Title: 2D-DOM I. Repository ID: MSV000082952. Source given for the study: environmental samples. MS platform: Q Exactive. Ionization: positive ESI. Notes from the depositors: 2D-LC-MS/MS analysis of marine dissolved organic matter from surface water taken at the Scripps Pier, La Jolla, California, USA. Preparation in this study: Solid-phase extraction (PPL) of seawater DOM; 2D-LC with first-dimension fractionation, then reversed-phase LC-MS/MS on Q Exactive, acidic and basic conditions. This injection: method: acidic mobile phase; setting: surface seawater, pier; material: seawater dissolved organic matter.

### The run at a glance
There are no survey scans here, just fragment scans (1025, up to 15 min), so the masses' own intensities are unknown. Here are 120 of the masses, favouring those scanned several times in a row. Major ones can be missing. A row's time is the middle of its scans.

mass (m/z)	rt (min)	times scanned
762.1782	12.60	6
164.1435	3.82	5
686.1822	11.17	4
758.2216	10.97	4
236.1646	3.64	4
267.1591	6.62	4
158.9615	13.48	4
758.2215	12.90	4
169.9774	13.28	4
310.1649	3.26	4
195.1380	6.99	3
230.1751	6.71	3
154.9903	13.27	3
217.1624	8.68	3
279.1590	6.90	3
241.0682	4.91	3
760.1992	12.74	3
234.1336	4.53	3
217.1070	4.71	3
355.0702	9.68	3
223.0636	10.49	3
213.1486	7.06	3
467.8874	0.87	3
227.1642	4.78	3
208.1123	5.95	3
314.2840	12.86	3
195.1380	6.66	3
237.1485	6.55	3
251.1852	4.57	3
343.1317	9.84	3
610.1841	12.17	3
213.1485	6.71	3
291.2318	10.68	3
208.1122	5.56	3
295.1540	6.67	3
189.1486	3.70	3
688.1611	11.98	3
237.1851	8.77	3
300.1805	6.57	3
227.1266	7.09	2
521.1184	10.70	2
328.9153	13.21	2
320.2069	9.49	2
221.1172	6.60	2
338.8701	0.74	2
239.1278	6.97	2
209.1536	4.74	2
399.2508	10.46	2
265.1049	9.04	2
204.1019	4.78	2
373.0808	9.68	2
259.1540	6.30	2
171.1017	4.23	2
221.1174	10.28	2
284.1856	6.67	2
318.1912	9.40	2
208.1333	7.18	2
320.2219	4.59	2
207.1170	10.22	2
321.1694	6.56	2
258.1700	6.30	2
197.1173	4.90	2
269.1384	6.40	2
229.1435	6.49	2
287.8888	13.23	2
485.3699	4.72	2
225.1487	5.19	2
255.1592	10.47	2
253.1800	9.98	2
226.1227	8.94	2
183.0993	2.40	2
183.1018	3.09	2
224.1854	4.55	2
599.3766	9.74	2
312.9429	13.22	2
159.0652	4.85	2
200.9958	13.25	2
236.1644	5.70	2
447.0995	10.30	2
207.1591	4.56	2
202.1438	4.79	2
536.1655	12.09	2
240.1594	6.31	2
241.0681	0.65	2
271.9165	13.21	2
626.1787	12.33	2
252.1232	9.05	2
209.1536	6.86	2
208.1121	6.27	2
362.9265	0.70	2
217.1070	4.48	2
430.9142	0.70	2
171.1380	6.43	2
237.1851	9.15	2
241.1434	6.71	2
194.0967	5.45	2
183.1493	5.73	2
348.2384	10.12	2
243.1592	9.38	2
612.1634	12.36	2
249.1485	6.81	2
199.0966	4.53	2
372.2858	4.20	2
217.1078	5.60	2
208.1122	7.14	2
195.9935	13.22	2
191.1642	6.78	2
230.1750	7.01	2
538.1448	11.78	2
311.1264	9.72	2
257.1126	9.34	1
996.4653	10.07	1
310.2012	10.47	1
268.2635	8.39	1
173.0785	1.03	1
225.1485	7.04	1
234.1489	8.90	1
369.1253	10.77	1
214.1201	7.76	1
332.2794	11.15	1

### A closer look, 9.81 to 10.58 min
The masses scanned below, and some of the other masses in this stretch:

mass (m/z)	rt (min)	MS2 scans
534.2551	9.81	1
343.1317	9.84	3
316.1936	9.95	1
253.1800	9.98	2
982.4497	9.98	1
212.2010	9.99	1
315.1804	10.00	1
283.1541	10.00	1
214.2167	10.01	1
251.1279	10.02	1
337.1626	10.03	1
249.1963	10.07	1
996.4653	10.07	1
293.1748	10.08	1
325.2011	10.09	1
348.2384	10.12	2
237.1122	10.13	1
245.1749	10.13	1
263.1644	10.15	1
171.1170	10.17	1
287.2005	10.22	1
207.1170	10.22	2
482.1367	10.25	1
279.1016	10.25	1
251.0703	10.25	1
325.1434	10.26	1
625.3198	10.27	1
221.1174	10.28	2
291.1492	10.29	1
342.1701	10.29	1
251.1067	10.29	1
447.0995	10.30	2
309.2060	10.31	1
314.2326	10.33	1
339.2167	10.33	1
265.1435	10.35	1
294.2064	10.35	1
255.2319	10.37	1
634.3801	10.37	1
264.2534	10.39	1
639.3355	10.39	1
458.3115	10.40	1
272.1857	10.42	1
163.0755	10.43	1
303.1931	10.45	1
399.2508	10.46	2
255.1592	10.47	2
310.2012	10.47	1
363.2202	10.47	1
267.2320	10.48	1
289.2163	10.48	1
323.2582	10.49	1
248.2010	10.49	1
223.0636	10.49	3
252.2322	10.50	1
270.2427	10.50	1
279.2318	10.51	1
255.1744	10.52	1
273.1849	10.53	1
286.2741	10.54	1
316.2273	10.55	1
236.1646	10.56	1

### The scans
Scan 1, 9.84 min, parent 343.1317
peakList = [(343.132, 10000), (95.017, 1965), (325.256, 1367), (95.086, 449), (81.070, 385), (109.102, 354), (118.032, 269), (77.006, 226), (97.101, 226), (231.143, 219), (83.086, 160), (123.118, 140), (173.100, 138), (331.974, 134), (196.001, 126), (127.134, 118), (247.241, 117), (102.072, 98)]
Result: Fragments with one fitting formula: 123.118 C9H15+, 109.102 C8H13+, 97.101 C7H13+, 95.086 C7H11+, 83.086 C6H11+, 81.070 C6H9+. Formula: undetermined. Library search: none.

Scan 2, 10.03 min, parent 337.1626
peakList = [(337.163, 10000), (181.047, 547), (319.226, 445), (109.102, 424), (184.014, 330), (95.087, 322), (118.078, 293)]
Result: Ion formula C16H26NaO6+; adduct and structure open. This ion alone may not settle the call.

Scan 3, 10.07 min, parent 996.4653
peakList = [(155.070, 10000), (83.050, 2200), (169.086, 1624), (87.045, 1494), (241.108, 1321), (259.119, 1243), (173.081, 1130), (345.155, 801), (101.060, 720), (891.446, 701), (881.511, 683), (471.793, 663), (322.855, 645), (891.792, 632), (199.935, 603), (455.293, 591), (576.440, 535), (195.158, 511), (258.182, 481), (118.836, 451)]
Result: Fragments with one fitting formula: 173.081 C8H13O4+, 155.070 C8H11O3+, 101.060 C5H9O2+, 87.045 C4H7O2+, 83.050 C5H7O+. Formula: undetermined. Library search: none.

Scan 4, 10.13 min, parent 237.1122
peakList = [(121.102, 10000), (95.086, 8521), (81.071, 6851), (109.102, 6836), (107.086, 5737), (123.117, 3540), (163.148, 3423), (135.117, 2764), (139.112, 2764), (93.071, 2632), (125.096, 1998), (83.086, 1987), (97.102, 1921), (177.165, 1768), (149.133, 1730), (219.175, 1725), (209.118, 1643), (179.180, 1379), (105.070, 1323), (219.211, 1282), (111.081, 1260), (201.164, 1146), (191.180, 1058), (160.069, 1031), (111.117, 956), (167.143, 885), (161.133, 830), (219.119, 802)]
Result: C13H17O4+; most likely C13H16O4 as [M+H]+. No structure assigned.
Assigned peaks: 81.071 C6H9+ | 83.086 C6H11+ | 93.071 C7H9+ | 95.086 C7H11+ | 97.102 C7H13+ | 105.070 C8H9+ | 107.086 C8H11+ | 109.102 C8H13+ | 111.081 C7H11O+ | 121.102 C9H13+ | 123.117 C9H15+ | 125.096 C8H13O+ | 135.117 C10H15+ | 139.112 C9H15O+ loss of C4H2O3 | 149.133 C11H17+ loss of C2O4 | 209.118 C12H17O3+ loss of CO

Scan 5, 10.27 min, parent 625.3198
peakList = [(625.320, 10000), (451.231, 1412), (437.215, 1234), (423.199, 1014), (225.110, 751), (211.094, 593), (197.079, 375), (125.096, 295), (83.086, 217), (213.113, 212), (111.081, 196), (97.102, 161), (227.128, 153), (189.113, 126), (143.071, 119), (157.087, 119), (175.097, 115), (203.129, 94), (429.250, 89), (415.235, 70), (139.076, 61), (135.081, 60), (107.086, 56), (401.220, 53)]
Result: Ion formula probably C30H50NaO12+.
Assigned peaks: 83.086 C6H11+ | 97.102 C7H13+ | 111.081 C7H11O+ | 125.096 C8H13O+ | 135.081 C9H11O+ | 139.076 C8H11O2+ | 143.071 C7H11O3+ | 157.087 C8H13O3+ | 175.097 C8H15O4+ | 189.113 C9H17O4+ | 197.079 C8H14NaO4+ | 203.129 C10H19O4+ | 211.094 C9H16NaO4+ | 213.113 C11H17O4+ | 225.110 C10H18NaO4+ | 227.128 C12H19O4+ | 415.235 C21H35O8+ | 423.199 C20H32NaO8+ | 429.250 C22H37O8+ | 437.215 C21H34NaO8+ | 451.231 C22H36NaO8+ | 625.320 precursor

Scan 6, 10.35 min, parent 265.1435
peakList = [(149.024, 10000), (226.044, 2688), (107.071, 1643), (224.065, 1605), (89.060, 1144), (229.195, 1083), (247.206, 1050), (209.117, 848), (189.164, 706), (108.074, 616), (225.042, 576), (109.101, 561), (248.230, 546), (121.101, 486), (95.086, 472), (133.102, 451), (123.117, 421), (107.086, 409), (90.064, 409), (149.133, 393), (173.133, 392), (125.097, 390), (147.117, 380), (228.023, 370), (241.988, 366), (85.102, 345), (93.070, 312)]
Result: C15H21O4+; most likely C15H20O4 as [M+H]+. No structure assigned. Likely class: Benzene and substituted derivatives.
Assigned peaks: 95.086 C7H11+ | 107.071 C4H11O3+ | 107.086 C8H11+ | 109.101 C8H13+ | 121.101 C9H13+ | 123.117 C9H15+ | 133.102 C10H13+ | 149.024 C8H5O3+ | 209.117 C12H17O3+ loss of C3H4O

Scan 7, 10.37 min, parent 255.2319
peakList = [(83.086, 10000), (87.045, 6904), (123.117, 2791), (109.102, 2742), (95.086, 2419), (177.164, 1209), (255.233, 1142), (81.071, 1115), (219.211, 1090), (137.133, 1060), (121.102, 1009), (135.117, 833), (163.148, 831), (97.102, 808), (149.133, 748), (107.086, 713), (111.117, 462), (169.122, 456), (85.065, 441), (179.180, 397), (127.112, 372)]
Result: Ion formula C16H31O2+; adduct and structure open.
Assigned peaks: 81.071 C6H9+ | 83.086 C6H11+ | 85.065 C5H9O+ | 87.045 C4H7O2+ | 95.086 C7H11+ | 97.102 C7H13+ | 107.086 C8H11+ | 109.102 C8H13+ | 111.117 C8H15+ | 121.102 C9H13+ | 123.117 C9H15+ | 135.117 C10H15+ | 137.133 C10H17+ | 169.122 C10H17O2+ loss of C6H14 | 177.164 C13H21+ | 219.211 C16H27+ loss of 2 H2O | 255.233 precursor

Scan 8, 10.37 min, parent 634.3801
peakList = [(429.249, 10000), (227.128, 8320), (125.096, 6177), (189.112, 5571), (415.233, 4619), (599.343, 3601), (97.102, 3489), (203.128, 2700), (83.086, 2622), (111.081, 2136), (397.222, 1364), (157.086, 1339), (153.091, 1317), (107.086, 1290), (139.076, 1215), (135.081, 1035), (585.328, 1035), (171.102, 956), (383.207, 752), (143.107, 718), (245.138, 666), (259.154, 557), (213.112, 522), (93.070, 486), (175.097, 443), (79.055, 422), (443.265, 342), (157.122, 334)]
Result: C31H56NO12+; most likely C31H52O12 as [M+NH4]+. No structure assigned.
Assigned peaks: 79.055 C6H7+ | 83.086 C6H11+ | 93.070 C7H9+ | 97.102 C7H13+ | 107.086 C8H11+ | 111.081 C7H11O+ | 125.096 C8H13O+ | 135.081 C9H11O+ | 139.076 C8H11O2+ | 143.107 C8H15O2+ | 153.091 C9H13O2+ | 157.086 C8H13O3+ | 171.102 C9H15O3+ | 175.097 C8H15O4+ | 189.112 C9H17O4+ | 203.128 C10H19O4+ | 213.112 C11H17O4+ | 227.128 C12H19O4+ | 245.138 C12H21O5+ | 259.154 C13H23O5+ | 383.207 C20H31O7+ | 397.222 C21H33O7+ | 415.233 C21H35O8+ | 429.249 C22H37O8+ | 585.328 C30H49O11+ | 599.343 C31H51O11+ loss of H2O + NH3

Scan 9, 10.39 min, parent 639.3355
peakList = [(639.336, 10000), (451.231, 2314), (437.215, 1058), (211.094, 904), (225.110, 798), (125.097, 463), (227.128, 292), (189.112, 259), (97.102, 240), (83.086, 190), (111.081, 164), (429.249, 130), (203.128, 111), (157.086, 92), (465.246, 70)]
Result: Comes out with scan 8, and together they fit one molecule, C31H52O12, as [M+NH4]+ there and [M+Na]+ here. So this ion is probably C31H52NaO12+.
Assigned peaks: 83.086 C6H11+ | 97.102 C7H13+ | 111.081 C7H11O+ | 125.097 C8H13O+ | 189.112 C9H17O4+ | 203.128 C10H19O4+ | 211.094 C9H16NaO4+ | 225.110 C10H18NaO4+ | 227.128 C12H19O4+ | 429.249 C22H37O8+ | 437.215 C21H34NaO8+ | 451.231 C22H36NaO8+ | 639.336 precursor

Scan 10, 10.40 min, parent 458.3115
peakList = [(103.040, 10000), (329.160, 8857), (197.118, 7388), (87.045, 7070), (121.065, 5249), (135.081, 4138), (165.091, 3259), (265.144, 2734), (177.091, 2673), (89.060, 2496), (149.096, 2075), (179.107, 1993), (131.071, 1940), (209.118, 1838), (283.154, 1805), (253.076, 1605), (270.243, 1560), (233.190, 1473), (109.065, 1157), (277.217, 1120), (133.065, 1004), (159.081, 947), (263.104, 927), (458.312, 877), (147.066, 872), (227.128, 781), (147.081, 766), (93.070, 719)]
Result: C24H44NO7+; most likely C24H40O7 as [M+NH4]+. No structure assigned.
Assigned peaks: 87.045 C4H7O2+ | 93.070 C7H9+ | 103.040 C4H7O3+ | 109.065 C7H9O+ | 121.065 C8H9O+ | 131.071 C6H11O3+ | 133.065 C9H9O+ | 135.081 C9H11O+ | 147.066 C6H11O4+ | 147.081 C10H11O+ | 149.096 C10H13O+ | 159.081 C11H11O+ | 165.091 C10H13O2+ | 177.091 C11H13O2+ | 179.107 C11H15O2+ | 197.118 C11H17O3+ | 209.118 C12H17O3+ | 227.128 C12H19O4+ | 233.190 C16H25O+ | 270.243 C16H32NO2+ | 277.217 C18H29O2+ | 283.154 C15H23O5+ | 329.160 C16H25O7+ | 458.312 precursor
Structure candidates for C24H40O7 [M+NH4]+, most likely first: CC(C)(C)CC(C)(C)c1ccc(OCCOCCOCCOCCOCC(=O)O)cc1 (in silico) (0.12) | CCCCCC(C)(C)c1ccc(OCCOCCOCCOCCOCC(=O)O)cc1 (0.10) | not listed (0.78)

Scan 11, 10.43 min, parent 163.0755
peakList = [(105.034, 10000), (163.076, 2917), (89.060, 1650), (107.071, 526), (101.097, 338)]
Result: Ion formula C10H11O2+; adduct and structure open.
Assigned peaks: 105.034 C7H5O+ loss of C3H6O | 163.076 precursor
Structure candidates for C10H10O2 [M+H]+, most likely first: Benzoylacetone, CC(=O)CC(=O)c1ccccc1 (0.48) | Allyl benzoate, C=CCOC(=O)c1ccccc1 (0.10) | not listed (0.42)

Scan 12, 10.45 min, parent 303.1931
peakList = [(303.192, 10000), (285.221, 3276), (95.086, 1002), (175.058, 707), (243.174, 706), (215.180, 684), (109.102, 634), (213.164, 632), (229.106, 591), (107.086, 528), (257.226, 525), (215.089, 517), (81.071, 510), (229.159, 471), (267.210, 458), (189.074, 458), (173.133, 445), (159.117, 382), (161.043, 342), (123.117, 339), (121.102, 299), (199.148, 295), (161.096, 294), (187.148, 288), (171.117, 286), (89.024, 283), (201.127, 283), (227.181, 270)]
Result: Ion formula probably C17H28NaO3+. This ion alone may not settle the call.

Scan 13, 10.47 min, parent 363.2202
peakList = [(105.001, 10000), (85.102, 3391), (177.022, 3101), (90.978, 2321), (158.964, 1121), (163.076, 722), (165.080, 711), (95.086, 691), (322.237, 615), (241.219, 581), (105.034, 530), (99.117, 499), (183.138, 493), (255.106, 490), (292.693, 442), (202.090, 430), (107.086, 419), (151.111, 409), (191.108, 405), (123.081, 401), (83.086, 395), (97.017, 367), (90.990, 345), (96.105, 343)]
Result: C18H35O5S+; most likely C18H34O5S as [M+H]+. No structure assigned. Likely class: Carboxylic acids and derivatives.
Assigned peaks: 85.102 C6H13+ | 95.086 C7H11+ | 99.117 C7H15+ | 105.001 C3H5O2S+ | 105.034 C7H5O+ | 107.086 C8H11+ | 123.081 C8H11O+ | 163.076 C10H11O2+ | 177.022 C6H9O4S+ | 183.138 C11H19O2+ | 191.108 C12H15O2+
Structure candidates for C18H34O5S [M+H]+, most likely first: CCCCCCCCCCCCOC(=O)CCS(=O)CCC(=O)O (in silico) (0.12) | not listed (0.88)

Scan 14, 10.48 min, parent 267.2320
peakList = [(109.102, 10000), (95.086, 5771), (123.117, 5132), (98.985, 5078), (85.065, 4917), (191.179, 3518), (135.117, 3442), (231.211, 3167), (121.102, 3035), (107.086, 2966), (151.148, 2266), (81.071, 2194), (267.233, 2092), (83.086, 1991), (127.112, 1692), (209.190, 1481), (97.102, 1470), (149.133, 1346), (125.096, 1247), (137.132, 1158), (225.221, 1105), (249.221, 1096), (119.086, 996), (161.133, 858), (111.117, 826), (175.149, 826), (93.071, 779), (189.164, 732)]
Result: Ion formula C17H31O2+; adduct and structure open.
Assigned peaks: 81.071 C6H9+ | 83.086 C6H11+ | 85.065 C5H9O+ | 93.071 C7H9+ | 95.086 C7H11+ | 97.102 C7H13+ | 107.086 C8H11+ | 109.102 C8H13+ | 111.117 C8H15+ | 119.086 C9H11+ | 121.102 C9H13+ | 123.117 C9H15+ | 125.096 C8H13O+ | 127.112 C8H15O+ | 135.117 C10H15+ | 137.132 C10H17+ | 149.133 C11H17+ | 151.148 C11H19+ | 189.164 C14H21+ | 191.179 C14H23+ loss of C3H8O2 | 209.190 C14H25O+ loss of C3H6O | 225.221 C15H29O+ loss of C2H2O | 231.211 C17H27+ loss of 2 H2O | 267.233 precursor

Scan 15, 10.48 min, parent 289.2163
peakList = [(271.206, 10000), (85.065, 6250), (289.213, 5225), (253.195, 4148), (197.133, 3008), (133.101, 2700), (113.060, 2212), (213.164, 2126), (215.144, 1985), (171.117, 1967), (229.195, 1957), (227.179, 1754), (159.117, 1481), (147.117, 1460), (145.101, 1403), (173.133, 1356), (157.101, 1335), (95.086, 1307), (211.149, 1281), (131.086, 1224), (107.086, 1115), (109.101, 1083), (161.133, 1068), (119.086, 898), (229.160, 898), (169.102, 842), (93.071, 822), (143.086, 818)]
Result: Tentative: Dehydroepiandrosterone (C19H28O2, [M+H]+), C12CCC(=O)C1(C)CCC1C2CC=C2CC(O)CCC21C, or a close isomer. The spectrum does not separate it from androstanedione (CC12CCC3C(CCC4CC(=O)CCC43C)C1CCC2=O). Belongs to Steroids and steroid derivatives.
Assigned peaks: 93.071 C7H9+ | 95.086 C7H11+ | 107.086 C8H11+ | 109.101 C8H13+ | 119.086 C9H11+ | 131.086 C10H11+ | 133.101 C10H13+ | 143.086 C11H11+ | 145.101 C11H13+ | 147.117 C11H15+ | 157.101 C12H13+ | 159.117 C12H15+ | 161.133 C12H17+ | 171.117 C13H15+ | 173.133 C13H17+ | 211.149 C16H19+ | 213.164 C16H21+ loss of C3H8O2 | 215.144 C15H19O+ loss of C4H10O | 227.179 C17H23+ loss of C2H6O2 | 229.160 C16H21O+ loss of C3H8O | 253.195 C19H25+ loss of 2 H2O | 271.206 C19H27O+ loss of H2O

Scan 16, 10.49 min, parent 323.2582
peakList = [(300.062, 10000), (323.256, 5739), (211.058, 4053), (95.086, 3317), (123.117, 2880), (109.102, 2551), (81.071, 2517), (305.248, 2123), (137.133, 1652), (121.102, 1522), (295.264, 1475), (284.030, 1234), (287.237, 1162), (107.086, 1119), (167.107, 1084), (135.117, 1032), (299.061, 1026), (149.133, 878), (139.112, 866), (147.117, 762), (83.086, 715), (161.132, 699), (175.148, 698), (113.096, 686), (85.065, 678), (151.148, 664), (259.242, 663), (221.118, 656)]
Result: Ion formula C20H35O3+; adduct and structure open.
Assigned peaks: 81.071 C6H9+ | 83.086 C6H11+ | 85.065 C5H9O+ | 95.086 C7H11+ | 107.086 C8H11+ | 109.102 C8H13+ | 113.096 C7H13O+ | 121.102 C9H13+ | 123.117 C9H15+ | 135.117 C10H15+ | 137.133 C10H17+ | 139.112 C9H15O+ | 147.117 C11H15+ | 149.133 C11H17+ | 151.148 C11H19+ | 161.132 C12H17+ | 167.107 C10H15O2+ | 175.148 C13H19+ | 287.237 C20H31O+ loss of 2 H2O | 295.264 C19H35O2+ loss of CO | 305.248 C20H33O2+ loss of H2O | 323.256 precursor

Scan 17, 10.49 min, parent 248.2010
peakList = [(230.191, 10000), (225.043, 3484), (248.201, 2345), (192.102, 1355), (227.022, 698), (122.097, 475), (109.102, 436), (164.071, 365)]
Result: C16H26NO+; most likely C16H25NO as [M+H]+. No structure assigned.
Assigned peaks: 109.102 C8H13+ | 122.097 C8H12N+ | 230.191 C16H24N+ loss of H2O | 248.201 precursor

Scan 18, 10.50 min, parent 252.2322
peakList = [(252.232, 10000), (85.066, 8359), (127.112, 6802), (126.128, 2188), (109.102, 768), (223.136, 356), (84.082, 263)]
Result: Ion formula probably C16H30NO+.
Assigned peaks: 85.066 C5H9O+ | 109.102 C8H13+ | 126.128 C8H16N+ | 127.112 C8H15O+ | 252.232 precursor

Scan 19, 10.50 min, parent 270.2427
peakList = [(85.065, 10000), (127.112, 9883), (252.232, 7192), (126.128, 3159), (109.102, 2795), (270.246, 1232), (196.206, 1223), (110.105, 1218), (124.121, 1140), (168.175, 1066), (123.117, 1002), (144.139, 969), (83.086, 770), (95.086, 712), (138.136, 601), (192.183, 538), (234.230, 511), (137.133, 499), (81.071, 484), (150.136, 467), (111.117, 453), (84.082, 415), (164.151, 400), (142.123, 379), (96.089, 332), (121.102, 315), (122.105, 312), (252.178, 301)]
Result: Ion formula C16H32NO2+; adduct and structure open.
Assigned peaks: 81.071 C6H9+ | 83.086 C6H11+ | 84.082 C5H10N+ | 85.065 C5H9O+ | 95.086 C7H11+ | 109.102 C8H13+ | 111.117 C8H15+ | 123.117 C9H15+ | 126.128 C8H16N+ | 127.112 C8H15O+ | 137.133 C10H17+ | 144.139 C8H18NO+ | 168.175 C11H22N+ | 196.206 C13H26N+ loss of C3H6O2 | 252.232 C16H30NO+ loss of H2O | 270.246 precursor

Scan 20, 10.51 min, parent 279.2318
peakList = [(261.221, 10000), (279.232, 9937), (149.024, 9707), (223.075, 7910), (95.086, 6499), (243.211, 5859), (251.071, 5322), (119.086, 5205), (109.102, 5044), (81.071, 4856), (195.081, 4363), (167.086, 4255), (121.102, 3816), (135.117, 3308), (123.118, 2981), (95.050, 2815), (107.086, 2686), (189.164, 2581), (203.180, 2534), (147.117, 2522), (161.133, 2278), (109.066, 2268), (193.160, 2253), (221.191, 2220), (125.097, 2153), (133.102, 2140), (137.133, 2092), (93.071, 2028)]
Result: Ion formula C18H31O2+; adduct and structure open.
Assigned peaks: 81.071 C6H9+ | 93.071 C7H9+ | 95.050 C6H7O+ | 95.086 C7H11+ | 107.086 C8H11+ | 109.066 C7H9O+ | 109.102 C8H13+ | 119.086 C9H11+ | 121.102 C9H13+ | 123.118 C9H15+ | 125.097 C8H13O+ | 133.102 C10H13+ | 135.117 C10H15+ | 137.133 C10H17+ | 147.117 C11H15+ | 161.133 C12H17+ | 189.164 C14H21+ loss of C4H10O2 | 193.160 C13H21O+ loss of C5H10O | 203.180 C15H23+ loss of C3H8O2 | 221.191 C15H25O+ loss of C3H6O | 243.211 C18H27+ loss of 2 H2O | 261.221 C18H29O+ loss of H2O | 279.232 precursor

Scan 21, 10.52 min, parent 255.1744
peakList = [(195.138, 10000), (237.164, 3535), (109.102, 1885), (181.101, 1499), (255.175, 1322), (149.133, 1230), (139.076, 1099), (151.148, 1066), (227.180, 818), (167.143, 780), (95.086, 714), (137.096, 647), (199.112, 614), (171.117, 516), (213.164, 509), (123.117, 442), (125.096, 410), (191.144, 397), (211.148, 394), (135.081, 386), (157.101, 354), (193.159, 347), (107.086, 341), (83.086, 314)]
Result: Ion formula probably C18H23O+. May be an in-source fragment. Much of the strong signal is not assigned to this ion.

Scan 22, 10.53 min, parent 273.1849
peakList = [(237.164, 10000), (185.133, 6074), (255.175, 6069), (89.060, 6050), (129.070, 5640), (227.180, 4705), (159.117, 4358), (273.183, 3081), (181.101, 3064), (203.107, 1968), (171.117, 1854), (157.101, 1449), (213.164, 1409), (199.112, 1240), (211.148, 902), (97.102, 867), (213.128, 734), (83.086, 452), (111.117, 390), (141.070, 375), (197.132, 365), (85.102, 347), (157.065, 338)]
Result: Ion formula C18H25O2+; adduct and structure open.
Assigned peaks: 83.086 C6H11+ | 97.102 C7H13+ | 129.070 C10H9+ | 157.101 C12H13+ | 159.117 C12H15+ | 171.117 C13H15+ | 185.133 C14H17+ loss of C4H8O2 | 199.112 C14H15O+ loss of C4H10O | 203.107 C13H15O2+ loss of C5H10 | 211.148 C16H19+ loss of C2H6O2 | 213.128 C15H17O+ loss of C3H8O | 213.164 C16H21+ loss of C2H4O2 | 227.180 C17H23+ loss of CH2O2 | 237.164 C18H21+ loss of 2 H2O | 255.175 C18H23O+ loss of H2O | 273.183 precursor

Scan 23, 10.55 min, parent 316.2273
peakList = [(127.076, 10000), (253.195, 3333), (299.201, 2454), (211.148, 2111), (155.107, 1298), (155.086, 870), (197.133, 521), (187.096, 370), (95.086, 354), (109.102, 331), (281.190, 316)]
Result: Ion formula C20H30NO2+; adduct and structure open.
Assigned peaks: 127.076 C7H11O2+ | 155.086 C12H11+ | 155.107 C9H15O2+ | 197.133 C15H17+ | 211.148 C16H19+ | 253.195 C19H25+ loss of CH5NO2 | 299.201 C20H27O2+ loss of NH3

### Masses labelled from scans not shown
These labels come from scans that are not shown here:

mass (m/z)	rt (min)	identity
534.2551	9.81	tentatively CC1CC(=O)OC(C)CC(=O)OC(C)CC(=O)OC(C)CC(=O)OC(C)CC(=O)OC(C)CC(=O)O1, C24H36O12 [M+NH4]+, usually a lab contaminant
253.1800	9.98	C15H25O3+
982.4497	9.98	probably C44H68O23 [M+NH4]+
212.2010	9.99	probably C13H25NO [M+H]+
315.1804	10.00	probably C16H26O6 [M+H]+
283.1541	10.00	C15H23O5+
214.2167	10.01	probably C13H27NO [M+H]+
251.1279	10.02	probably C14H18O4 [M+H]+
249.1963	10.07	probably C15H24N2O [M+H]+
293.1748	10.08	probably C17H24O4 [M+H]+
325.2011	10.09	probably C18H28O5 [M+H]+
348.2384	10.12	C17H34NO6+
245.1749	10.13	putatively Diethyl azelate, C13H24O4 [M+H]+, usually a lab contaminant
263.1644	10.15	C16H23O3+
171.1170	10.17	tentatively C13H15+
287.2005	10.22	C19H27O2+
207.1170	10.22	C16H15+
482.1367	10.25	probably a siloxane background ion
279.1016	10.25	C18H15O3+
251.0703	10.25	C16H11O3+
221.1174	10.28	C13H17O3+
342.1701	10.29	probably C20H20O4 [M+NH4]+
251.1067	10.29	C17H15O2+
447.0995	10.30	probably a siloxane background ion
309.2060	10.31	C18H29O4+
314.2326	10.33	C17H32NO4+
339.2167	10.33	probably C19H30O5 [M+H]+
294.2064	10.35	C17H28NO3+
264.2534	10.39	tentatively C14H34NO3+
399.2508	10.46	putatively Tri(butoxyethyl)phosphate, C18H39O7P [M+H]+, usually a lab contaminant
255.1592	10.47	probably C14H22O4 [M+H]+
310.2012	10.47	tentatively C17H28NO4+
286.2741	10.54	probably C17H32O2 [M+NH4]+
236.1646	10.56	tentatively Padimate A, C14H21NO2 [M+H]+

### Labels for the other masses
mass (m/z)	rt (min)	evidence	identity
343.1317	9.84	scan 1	no label
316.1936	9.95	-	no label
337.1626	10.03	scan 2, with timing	probably [M+Na]+ of the molecule that gives 315.1804 (C16H26O6)
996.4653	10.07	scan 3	no label
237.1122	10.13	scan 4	probably C13H16O4 [M+H]+
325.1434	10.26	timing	probably [M+H]+ of the molecule that gives 342.1701 (C20H20O4)
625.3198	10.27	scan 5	tentatively C30H50NaO12+
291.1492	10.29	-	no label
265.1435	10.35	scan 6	probably C15H20O4 [M+H]+
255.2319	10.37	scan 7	C16H31O2+
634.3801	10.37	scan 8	probably C31H52O12 [M+NH4]+
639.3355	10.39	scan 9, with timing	probably [M+Na]+ of the molecule that gives 634.3801 (C31H52O12)
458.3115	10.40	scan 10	probably C24H40O7 [M+NH4]+
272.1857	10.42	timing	probably [M+NH4]+ of the molecule that gives 255.1592 (C14H22O4)
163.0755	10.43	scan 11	C10H11O2+
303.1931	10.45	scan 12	tentatively C17H28NaO3+
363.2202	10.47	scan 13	probably C18H34O5S [M+H]+
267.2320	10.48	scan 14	C17H31O2+
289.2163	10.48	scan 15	tentatively Dehydroepiandrosterone or an isomer, C19H28O2 [M+H]+
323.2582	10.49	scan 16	C20H35O3+
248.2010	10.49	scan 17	probably C16H25NO [M+H]+
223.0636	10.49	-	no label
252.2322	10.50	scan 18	tentatively C16H30NO+
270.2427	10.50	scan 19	C16H32NO2+
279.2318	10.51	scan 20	C18H31O2+
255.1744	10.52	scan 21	tentatively C18H23O+ (the spectrum may be mixed)
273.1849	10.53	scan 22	C18H25O2+
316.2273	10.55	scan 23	C20H30NO2+

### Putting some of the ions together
- At 10.00 min, 2 masses probably come from one molecule, C16H26O6: 315.1804 [M+H]+ and 337.1626 [M+Na]+.
- At 10.29 min, 2 masses probably come from one molecule, C20H20O4: 342.1701 [M+NH4]+ and 325.1434 [M+H]+.
- At 10.37 min, 2 masses probably come from one molecule, C31H52O12: 634.3801 [M+NH4]+ and 639.3355 [M+Na]+.
- At 10.47 min, 2 masses probably come from one molecule, C14H22O4: 255.1592 [M+H]+ and 272.1857 [M+NH4]+.